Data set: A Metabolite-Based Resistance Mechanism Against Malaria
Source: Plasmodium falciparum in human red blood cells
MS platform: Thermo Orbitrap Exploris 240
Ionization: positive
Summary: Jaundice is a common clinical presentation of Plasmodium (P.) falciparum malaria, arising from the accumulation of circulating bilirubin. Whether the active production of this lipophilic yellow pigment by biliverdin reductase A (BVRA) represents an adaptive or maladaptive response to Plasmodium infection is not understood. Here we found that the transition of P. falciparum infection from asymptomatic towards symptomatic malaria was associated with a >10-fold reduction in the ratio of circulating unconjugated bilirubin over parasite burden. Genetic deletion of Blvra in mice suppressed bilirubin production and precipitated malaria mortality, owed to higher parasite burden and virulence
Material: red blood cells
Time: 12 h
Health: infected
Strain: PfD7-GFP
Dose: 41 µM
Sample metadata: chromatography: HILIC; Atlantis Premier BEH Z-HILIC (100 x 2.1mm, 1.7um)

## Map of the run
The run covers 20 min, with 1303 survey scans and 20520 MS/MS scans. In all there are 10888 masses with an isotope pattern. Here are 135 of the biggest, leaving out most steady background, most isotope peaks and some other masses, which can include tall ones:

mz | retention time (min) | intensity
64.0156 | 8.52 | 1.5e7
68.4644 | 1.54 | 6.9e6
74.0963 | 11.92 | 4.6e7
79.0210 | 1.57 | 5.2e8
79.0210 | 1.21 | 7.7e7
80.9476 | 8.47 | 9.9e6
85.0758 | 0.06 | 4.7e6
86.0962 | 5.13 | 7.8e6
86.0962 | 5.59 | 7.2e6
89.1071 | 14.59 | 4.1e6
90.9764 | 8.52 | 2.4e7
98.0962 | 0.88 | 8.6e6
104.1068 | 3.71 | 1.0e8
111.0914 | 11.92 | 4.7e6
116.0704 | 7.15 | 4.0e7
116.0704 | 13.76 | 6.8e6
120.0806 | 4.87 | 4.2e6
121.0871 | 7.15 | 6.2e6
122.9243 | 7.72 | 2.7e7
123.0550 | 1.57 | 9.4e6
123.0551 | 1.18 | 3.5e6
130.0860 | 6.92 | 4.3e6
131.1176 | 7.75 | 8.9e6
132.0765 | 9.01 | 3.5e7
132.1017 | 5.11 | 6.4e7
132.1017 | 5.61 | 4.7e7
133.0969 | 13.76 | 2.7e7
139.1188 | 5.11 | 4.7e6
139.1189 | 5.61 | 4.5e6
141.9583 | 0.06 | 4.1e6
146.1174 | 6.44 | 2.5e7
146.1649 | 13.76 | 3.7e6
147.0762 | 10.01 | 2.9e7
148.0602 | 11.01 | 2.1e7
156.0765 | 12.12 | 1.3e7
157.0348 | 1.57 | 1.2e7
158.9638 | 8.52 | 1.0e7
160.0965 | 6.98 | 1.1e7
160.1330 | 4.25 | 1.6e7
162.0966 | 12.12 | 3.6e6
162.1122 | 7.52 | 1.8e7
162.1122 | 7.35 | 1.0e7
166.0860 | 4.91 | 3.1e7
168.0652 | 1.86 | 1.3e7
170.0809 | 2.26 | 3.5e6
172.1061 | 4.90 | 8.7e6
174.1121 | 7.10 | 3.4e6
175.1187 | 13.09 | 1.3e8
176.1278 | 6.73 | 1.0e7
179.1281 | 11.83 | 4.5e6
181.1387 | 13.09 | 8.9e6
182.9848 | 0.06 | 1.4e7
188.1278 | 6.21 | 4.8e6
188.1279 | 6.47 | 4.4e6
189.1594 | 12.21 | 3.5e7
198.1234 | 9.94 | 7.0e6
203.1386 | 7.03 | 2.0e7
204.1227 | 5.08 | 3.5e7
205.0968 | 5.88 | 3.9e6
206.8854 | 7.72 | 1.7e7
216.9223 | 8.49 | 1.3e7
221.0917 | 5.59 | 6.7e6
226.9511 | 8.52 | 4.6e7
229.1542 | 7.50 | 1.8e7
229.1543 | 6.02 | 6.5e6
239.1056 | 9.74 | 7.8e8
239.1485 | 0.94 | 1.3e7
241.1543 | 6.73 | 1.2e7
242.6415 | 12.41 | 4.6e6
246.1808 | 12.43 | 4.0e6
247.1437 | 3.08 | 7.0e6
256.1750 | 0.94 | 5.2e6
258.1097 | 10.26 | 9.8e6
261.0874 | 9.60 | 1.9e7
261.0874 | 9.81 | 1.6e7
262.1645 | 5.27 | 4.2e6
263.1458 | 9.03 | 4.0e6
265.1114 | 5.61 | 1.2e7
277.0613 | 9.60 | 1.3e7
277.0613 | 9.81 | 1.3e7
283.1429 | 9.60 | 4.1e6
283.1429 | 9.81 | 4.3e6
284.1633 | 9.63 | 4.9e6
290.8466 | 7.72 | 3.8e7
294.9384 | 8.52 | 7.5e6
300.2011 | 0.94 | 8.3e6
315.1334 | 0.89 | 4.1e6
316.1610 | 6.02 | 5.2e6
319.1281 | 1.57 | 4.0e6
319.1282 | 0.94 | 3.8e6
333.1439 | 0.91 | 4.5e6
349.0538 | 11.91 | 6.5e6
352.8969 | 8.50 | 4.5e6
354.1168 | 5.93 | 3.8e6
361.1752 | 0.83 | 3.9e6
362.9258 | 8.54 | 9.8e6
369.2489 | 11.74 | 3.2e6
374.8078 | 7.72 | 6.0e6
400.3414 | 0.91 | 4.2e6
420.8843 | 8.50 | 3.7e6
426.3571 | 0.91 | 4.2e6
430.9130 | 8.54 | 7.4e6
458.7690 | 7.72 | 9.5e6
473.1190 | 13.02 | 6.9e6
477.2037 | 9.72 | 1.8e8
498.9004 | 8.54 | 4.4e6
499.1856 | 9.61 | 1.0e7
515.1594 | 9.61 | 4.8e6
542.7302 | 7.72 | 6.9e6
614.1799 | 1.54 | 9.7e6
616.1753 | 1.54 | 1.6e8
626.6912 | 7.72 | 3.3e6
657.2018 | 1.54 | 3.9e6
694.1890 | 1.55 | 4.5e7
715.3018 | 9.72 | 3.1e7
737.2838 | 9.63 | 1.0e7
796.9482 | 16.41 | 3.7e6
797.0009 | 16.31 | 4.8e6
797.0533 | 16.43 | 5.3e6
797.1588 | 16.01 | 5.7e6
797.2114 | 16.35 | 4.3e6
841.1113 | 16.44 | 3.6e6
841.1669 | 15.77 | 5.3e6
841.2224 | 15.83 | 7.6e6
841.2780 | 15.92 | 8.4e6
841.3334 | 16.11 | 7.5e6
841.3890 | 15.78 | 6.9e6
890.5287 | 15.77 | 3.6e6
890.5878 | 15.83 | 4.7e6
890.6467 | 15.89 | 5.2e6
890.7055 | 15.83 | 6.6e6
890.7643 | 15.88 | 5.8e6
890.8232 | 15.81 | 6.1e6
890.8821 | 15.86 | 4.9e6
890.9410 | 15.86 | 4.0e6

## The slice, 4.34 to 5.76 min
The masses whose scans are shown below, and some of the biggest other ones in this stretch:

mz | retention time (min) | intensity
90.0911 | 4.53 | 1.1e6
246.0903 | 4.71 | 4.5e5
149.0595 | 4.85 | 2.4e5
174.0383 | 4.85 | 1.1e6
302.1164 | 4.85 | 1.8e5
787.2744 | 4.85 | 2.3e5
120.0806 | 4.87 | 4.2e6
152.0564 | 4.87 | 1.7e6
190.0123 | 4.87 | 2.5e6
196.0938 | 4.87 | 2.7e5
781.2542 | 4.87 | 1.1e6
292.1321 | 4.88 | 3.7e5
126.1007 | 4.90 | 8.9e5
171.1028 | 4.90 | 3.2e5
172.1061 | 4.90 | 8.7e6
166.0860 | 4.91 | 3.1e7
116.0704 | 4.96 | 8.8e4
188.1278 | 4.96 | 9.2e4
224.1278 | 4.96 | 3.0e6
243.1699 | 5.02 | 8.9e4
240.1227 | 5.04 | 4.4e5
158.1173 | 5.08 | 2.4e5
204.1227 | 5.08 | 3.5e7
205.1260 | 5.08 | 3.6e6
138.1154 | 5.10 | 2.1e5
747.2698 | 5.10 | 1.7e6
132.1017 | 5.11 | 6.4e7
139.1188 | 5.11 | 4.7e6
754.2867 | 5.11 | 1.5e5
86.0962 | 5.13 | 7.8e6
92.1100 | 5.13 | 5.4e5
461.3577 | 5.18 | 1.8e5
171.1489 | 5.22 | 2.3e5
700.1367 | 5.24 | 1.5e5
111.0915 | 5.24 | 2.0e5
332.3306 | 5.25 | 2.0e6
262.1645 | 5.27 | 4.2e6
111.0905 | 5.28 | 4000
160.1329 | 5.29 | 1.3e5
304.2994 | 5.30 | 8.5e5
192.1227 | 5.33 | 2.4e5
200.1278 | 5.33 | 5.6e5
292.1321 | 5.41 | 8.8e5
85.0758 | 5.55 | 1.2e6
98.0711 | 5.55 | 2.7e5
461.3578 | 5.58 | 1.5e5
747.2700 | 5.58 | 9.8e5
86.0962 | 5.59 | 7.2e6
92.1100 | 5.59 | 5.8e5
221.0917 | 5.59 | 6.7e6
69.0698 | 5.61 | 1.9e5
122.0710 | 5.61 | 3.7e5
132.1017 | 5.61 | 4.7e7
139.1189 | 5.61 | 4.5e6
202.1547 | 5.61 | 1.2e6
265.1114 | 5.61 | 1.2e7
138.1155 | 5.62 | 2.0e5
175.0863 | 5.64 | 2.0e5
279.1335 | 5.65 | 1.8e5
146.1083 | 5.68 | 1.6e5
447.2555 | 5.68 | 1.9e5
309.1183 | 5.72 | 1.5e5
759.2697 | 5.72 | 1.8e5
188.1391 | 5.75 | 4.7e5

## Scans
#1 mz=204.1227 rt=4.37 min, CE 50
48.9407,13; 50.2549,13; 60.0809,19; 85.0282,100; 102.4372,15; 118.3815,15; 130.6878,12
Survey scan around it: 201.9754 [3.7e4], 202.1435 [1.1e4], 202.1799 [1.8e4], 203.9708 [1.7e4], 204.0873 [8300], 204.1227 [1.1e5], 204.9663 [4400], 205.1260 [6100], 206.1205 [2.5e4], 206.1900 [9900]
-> The ion is C9H18NO4+. Estimated probability 1.00.
Peak formulas, by exact mass:
- 85.0282 C4H5O2+
- 60.0809 C3H10N+

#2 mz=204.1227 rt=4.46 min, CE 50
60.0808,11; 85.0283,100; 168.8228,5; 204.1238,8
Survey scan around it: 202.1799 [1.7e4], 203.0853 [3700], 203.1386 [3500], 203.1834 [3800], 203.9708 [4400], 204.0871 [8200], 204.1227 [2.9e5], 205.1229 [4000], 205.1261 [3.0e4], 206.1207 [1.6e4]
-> The ion is C9H18NO4+. Estimated probability 1.00.
Peak formulas, by exact mass:
- 204.1238 precursor
- 85.0283 C4H5O2+
- 60.0808 C3H10N+

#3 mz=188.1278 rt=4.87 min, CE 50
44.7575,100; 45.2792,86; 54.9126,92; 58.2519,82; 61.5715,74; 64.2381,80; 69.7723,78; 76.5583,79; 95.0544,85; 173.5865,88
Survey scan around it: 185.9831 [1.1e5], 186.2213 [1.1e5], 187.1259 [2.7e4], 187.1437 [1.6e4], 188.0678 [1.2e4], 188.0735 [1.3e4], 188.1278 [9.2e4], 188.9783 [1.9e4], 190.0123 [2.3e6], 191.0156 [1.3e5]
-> The ion is C9H18NO3+. A better scan would help confirm this. Much of the strong signal is not assigned to this ion.

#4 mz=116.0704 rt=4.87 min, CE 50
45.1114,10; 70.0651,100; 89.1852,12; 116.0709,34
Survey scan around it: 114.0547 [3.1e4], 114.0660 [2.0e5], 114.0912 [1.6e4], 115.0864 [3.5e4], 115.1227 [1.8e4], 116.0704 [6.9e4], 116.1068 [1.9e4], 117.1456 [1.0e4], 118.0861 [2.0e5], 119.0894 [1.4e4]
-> C5H10NO2+; most likely C5H9NO2 as [M+H]+. No structure assigned. Estimated probability 0.83. Likely class: Carboxylic acids and derivatives. A better scan would help confirm this.
Peak formulas, by exact mass:
- 116.0709 precursor
- 70.0651 C4H8N+ (CH2O2 lost)
Possible structures for C5H9NO2 [M+H]+ (probability):
- Proline, O=C(O)C1CCCN1: 0.33
- Allylglycine, C=CCC(N)C(=O)O: 0.04
- not listed: 0.63

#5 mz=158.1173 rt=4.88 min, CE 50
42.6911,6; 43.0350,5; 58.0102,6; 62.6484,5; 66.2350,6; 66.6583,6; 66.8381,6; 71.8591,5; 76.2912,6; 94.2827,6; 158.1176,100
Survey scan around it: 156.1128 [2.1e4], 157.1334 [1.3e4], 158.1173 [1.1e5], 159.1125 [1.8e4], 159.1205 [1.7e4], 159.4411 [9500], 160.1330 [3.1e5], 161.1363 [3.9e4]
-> The ion is C8H16NO2+. A better scan would help confirm this.

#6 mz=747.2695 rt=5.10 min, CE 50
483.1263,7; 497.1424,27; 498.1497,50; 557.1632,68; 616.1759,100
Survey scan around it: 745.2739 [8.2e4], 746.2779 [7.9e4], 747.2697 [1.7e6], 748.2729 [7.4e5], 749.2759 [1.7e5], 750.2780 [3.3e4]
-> Best formula C33H37F3N8O9 as [M+H]+; not identified further.

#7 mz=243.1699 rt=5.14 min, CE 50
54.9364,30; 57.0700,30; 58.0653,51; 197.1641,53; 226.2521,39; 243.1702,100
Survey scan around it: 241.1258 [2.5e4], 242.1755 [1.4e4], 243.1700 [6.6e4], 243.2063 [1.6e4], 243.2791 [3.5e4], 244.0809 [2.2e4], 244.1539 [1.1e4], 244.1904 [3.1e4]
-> The ion is C12H23N2O3+. Estimated probability 0.97. Likely class: Carboxylic acids and derivatives.
Peak formulas, by exact mass:
- 243.1702 precursor
- 197.1641 C11H21N2O+ (CH2O2 lost)
- 58.0653 C3H8N+
- 57.0700 C4H9+

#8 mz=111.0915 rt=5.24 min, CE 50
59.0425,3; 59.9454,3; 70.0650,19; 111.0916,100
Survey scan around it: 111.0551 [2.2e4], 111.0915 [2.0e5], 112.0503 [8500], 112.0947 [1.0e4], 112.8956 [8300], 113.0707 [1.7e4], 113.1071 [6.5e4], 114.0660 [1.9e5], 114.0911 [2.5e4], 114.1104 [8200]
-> The ion is C6H11N2+. Estimated probability 0.99.
Peak formulas, by exact mass:
- 111.0916 precursor
- 70.0650 C4H8N+ (C2H3N lost)

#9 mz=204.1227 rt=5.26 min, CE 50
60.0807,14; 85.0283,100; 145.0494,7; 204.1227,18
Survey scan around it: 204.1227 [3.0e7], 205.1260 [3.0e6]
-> The ion is C9H18NO4+. Estimated probability 1.00. Likely class: Carboxylic acids and derivatives.
Peak formulas, by exact mass:
- 204.1227 precursor
- 145.0494 C6H9O4+ (C3H9N lost)
- 85.0283 C4H5O2+
- 60.0807 C3H10N+

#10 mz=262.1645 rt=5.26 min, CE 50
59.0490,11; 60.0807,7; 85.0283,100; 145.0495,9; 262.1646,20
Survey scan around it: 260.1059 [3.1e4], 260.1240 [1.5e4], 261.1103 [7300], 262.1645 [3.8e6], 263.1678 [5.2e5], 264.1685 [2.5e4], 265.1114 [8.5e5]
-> Fragments are those of a acylcarnitine. Mass fits CAR 5:0;O, C12H23NO5, as [M+H]+. The places of the oxygens and of any double bond are not determined.
Peak formulas, by exact mass:
- 262.1646 precursor
- 145.0495 C6H9O4+
- 85.0283 C4H5O2+
- 60.0807 C3H10N+
- 59.0490 C3H7O+

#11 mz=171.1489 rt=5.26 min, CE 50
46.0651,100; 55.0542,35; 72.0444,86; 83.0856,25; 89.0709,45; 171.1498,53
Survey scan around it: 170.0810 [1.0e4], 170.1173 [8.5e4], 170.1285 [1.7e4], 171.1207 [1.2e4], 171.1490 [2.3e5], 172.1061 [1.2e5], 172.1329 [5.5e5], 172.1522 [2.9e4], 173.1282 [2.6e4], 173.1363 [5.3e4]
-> 3-Cyclohexyl-1,1-dimethylurea, CN(C)C(=O)NC1CCCCC1; C9H18N2O, [M+H]+. No standard was run. Estimated probability 0.92. Likely class: Organic carbonic acids and derivatives.
Peak formulas, by exact mass:
- 171.1498 precursor
- 89.0709 C3H9N2O+ (C6H10 lost)
- 83.0856 C6H11+ (C3H8N2O lost)
- 72.0444 C3H6NO+ (C6H13N lost)
- 55.0542 C4H7+
- 46.0651 C2H8N+
Possible structures for C9H18N2O [M+H]+ (probability):
- 3-Cyclohexyl-1,1-dimethylurea, CN(C)C(=O)NC1CCCCC1: 0.92
- not listed: 0.08

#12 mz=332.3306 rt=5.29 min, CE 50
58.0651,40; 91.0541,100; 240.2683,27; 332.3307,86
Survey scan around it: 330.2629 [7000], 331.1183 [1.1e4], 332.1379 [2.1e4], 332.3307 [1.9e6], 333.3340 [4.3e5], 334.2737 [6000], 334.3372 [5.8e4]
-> The ion is C23H42N+. Estimated probability 1.00. Likely class: Benzene and substituted derivatives.
Peak formulas, by exact mass:
- 332.3307 precursor
- 240.2683 C16H34N+ (C7H8 lost)
- 91.0541 C7H7+
- 58.0651 C3H8N+

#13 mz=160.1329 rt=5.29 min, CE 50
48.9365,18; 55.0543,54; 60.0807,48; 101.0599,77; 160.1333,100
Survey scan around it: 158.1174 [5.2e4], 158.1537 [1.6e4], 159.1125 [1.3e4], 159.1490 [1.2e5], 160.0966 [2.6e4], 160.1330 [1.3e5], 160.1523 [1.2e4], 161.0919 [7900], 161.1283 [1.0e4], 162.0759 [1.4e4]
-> The ion is C8H18NO2+. Estimated probability 1.00.
Peak formulas, by exact mass:
- 160.1333 precursor
- 101.0599 C5H9O2+ (C3H9N lost)
- 60.0807 C3H10N+
- 55.0543 C4H7+

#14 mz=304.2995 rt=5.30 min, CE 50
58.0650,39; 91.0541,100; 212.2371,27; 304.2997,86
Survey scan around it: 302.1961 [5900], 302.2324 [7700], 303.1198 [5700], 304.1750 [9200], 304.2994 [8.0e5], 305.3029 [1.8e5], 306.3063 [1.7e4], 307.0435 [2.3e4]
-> The ion is C21H38N+. Estimated probability 1.00. Likely class: Benzene and substituted derivatives.
Peak formulas, by exact mass:
- 304.2997 precursor
- 212.2371 C14H30N+ (C7H8 lost)
- 91.0541 C7H7+
- 58.0650 C3H8N+

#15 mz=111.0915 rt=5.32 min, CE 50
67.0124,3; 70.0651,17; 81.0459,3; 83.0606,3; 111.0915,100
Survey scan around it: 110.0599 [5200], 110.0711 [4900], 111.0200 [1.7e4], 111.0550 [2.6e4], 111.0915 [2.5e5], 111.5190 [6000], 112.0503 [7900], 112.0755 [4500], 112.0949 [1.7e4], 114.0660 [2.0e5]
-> The ion is C6H11N2+. Estimated probability 0.99.
Peak formulas, by exact mass:
- 111.0915 precursor
- 83.0606 C4H7N2+ (C2H4 lost)
- 70.0651 C4H8N+ (C2H3N lost)

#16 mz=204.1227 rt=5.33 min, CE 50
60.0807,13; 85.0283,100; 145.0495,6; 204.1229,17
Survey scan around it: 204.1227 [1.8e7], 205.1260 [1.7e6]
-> The ion is C9H18NO4+. Estimated probability 1.00. Likely class: Carboxylic acids and derivatives.
Peak formulas, by exact mass:
- 204.1229 precursor
- 145.0495 C6H9O4+ (C3H9N lost)
- 85.0283 C4H5O2+
- 60.0807 C3H10N+

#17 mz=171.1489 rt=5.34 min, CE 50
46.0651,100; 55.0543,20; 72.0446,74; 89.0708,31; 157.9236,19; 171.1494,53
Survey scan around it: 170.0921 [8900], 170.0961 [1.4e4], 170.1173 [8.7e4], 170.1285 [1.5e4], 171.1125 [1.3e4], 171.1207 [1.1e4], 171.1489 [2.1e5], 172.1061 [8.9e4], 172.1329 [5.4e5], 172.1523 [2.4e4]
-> C9H19N2O+; most likely C9H18N2O as [M+H]+. No structure assigned. Estimated probability 0.99. Likely class: Organic carbonic acids and derivatives.
Peak formulas, by exact mass:
- 171.1494 precursor
- 89.0708 C3H9N2O+ (C6H10 lost)
- 72.0446 C3H6NO+ (C6H13N lost)
- 55.0543 C4H7+
- 46.0651 C2H8N+
Possible structures for C9H18N2O [M+H]+ (probability):
- 3-Cyclohexyl-1,1-dimethylurea, CN(C)C(=O)NC1CCCCC1: 0.31
- not listed: 0.69

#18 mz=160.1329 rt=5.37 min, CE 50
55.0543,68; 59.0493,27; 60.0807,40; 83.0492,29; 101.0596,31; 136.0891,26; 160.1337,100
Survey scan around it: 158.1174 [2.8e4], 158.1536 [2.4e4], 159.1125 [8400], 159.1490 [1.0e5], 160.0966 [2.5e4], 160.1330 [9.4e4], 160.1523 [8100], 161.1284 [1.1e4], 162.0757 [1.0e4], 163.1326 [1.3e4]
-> The ion is C8H18NO2+. Estimated probability 1.00.
Peak formulas, by exact mass:
- 160.1337 precursor
- 101.0596 C5H9O2+ (C3H9N lost)
- 83.0492 C5H7O+
- 60.0807 C3H10N+
- 59.0493 C3H7O+
- 55.0543 C4H7+

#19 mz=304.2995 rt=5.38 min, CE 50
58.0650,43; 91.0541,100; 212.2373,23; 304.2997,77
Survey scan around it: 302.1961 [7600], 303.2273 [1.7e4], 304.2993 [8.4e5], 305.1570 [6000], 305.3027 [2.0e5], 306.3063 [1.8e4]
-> The ion is C21H38N+. Estimated probability 1.00. Likely class: Benzene and substituted derivatives.
Peak formulas, by exact mass:
- 304.2997 precursor
- 212.2373 C14H30N+ (C7H8 lost)
- 91.0541 C7H7+
- 58.0650 C3H8N+

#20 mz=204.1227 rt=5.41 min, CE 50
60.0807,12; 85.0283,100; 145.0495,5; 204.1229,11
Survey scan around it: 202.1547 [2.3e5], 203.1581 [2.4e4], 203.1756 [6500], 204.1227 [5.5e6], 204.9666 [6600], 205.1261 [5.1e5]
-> Neutral formula C9H17NO4 ([M+H]+); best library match Acetylcarnitine, SMILES CC(=O)OC(CC(=O)[O-])C[N+](C)(C)C. In shorthand, CAR 2:0. Compound class: Lipids and lipid-like molecules / Fatty Acyls.
Peak formulas, by exact mass:
- 204.1229 precursor
- 145.0495 C6H9O4+ (C3H9N lost)
- 85.0283 C4H5O2+ acylcarnitine marker
- 60.0807 C3H10N+ protonated trimethylamine

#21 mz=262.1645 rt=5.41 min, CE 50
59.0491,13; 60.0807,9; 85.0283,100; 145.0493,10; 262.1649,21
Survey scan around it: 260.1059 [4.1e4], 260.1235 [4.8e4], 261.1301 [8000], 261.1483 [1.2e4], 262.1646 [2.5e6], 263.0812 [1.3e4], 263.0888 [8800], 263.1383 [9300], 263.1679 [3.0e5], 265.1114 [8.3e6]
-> acylcarnitine; CAR 5:0;O; C12H23NO5; [M+H]+.
Peak formulas, by exact mass:
- 262.1649 precursor
- 145.0493 C6H9O4+
- 85.0283 C4H5O2+
- 60.0807 C3H10N+
- 59.0491 C3H7O+

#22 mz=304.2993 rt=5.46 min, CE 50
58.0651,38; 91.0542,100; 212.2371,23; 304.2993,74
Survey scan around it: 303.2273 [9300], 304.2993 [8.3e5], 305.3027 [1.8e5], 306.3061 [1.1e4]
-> The ion is C21H38N+. Estimated probability 1.00. Likely class: Benzene and substituted derivatives.
Peak formulas, by exact mass:
- 304.2993 precursor
- 212.2371 C14H30N+ (C7H8 lost)
- 91.0542 C7H7+
- 58.0651 C3H8N+

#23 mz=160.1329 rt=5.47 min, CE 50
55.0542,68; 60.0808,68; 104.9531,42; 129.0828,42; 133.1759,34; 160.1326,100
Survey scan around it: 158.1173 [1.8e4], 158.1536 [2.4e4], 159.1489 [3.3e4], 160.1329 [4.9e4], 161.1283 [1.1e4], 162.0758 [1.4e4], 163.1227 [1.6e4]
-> The ion is C8H18NO2+. Estimated probability 0.99.
Peak formulas, by exact mass:
- 160.1326 precursor
- 60.0808 C3H10N+
- 55.0542 C4H7+

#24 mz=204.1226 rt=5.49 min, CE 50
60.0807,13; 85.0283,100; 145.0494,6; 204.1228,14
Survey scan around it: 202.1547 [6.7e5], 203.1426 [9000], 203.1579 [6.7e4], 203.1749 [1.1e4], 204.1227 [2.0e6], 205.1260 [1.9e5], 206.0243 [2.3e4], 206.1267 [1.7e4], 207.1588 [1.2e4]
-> [M+H]+ of Acetylcarnitine (C9H17NO4); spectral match. CC(=O)OC(CC(=O)[O-])C[N+](C)(C)C Lipid shorthand: CAR 2:0. Class: Fatty Acyls.
Peak formulas, by exact mass:
- 204.1228 precursor
- 145.0494 C6H9O4+ (C3H9N lost)
- 85.0283 C4H5O2+ acylcarnitine marker
- 60.0807 C3H10N+ protonated trimethylamine

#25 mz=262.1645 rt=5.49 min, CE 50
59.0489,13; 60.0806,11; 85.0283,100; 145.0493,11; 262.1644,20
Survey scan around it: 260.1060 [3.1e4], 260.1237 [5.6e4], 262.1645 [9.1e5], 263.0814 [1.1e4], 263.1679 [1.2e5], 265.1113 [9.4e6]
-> [M+H]+ of CAR 5:0;O, C12H23NO5 (rule-based lipid annotation).
Peak formulas, by exact mass:
- 262.1644 precursor
- 145.0493 C6H9O4+
- 85.0283 C4H5O2+
- 60.0806 C3H10N+
- 59.0489 C3H7O+

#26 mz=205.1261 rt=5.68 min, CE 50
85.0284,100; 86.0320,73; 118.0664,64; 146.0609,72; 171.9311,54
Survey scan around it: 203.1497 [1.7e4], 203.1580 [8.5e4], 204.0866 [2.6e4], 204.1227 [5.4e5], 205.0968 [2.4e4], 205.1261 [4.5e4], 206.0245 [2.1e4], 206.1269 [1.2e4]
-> The ion is C9H18NO4+. The selected precursor is its M+1 isotope peak.

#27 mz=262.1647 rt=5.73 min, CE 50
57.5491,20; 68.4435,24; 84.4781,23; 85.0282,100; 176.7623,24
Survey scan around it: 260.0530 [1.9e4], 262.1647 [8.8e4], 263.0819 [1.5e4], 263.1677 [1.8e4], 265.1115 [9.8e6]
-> Tentative composition C12H24NO5+. A better scan would help confirm this. Estimated probability 0.87.
Peak formulas, by exact mass:
- 85.0282 C4H5O2+

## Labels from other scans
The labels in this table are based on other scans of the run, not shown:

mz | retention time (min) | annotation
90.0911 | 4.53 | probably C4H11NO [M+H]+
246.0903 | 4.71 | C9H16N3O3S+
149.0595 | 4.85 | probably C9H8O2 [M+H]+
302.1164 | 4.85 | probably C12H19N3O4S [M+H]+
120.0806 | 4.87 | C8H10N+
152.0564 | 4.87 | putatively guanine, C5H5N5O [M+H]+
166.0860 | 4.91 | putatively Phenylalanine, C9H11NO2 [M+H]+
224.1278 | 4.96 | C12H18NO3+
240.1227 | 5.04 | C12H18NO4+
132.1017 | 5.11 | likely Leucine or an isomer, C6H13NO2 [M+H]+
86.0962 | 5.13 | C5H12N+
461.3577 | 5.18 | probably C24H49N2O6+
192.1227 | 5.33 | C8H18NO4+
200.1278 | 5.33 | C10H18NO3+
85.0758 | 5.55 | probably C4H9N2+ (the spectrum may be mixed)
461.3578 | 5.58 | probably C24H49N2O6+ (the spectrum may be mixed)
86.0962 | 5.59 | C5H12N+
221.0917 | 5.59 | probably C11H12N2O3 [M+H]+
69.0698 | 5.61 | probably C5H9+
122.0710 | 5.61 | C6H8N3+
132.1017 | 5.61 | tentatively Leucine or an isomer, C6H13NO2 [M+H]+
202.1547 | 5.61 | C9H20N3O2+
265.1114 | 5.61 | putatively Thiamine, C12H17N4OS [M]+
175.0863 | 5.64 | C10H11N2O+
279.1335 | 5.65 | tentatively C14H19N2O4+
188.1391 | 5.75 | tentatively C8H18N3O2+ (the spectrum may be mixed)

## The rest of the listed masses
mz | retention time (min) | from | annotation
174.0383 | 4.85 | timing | probably [M+Na]+ of the molecule that gives 152.0564 (putatively guanine)
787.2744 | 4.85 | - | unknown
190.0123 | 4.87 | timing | probably [M+K]+ of the molecule that gives 152.0564 (putatively guanine)
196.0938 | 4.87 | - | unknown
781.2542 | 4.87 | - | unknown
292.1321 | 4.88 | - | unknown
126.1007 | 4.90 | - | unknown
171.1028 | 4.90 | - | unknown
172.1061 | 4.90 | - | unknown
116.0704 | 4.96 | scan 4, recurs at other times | probably C5H9NO2 [M+H]+ (perhaps background, or a peak's tail)
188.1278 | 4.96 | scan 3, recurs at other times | probably C9H18NO3+ (the spectrum may be mixed) (perhaps background, or a peak's tail)
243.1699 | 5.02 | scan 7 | C12H23N2O3+
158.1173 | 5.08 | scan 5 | probably C8H16NO2+
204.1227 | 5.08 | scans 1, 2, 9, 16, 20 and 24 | putatively Acetylcarnitine, C9H17NO4 [M+H]+
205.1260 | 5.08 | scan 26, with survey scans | probably an isotope peak of 204.1227
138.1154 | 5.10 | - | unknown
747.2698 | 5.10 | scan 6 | probably C33H37F3N8O9 [M+H]+
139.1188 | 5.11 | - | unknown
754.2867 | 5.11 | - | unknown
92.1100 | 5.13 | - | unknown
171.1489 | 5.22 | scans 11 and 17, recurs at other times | 3-Cyclohexyl-1,1-dimethylurea, C9H18N2O [M+H]+ (perhaps background, or a peak's tail)
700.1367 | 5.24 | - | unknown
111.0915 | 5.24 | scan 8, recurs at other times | C6H11N2+ (perhaps background, or a peak's tail)
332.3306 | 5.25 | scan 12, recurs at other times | C23H42N+ (perhaps background, or a peak's tail)
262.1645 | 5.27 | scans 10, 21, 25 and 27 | CAR 5:0;O, C12H23NO5 [M+H]+
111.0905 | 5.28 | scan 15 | C6H11N2+
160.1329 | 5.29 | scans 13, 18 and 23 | C8H18NO2+
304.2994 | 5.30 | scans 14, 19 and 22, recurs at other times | C21H38N+ (perhaps background, or a peak's tail)
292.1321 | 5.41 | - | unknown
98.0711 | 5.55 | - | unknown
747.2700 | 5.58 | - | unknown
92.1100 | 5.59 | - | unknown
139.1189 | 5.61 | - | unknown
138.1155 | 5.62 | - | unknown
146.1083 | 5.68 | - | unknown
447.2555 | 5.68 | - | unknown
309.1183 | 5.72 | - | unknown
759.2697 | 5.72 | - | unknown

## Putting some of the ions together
- At 4.87 min, 3 masses probably come from one molecule, putatively guanine (C5H5N5O): 152.0564 [M+H]+, 174.0383 [M+Na]+ and 190.0123 [M+K]+.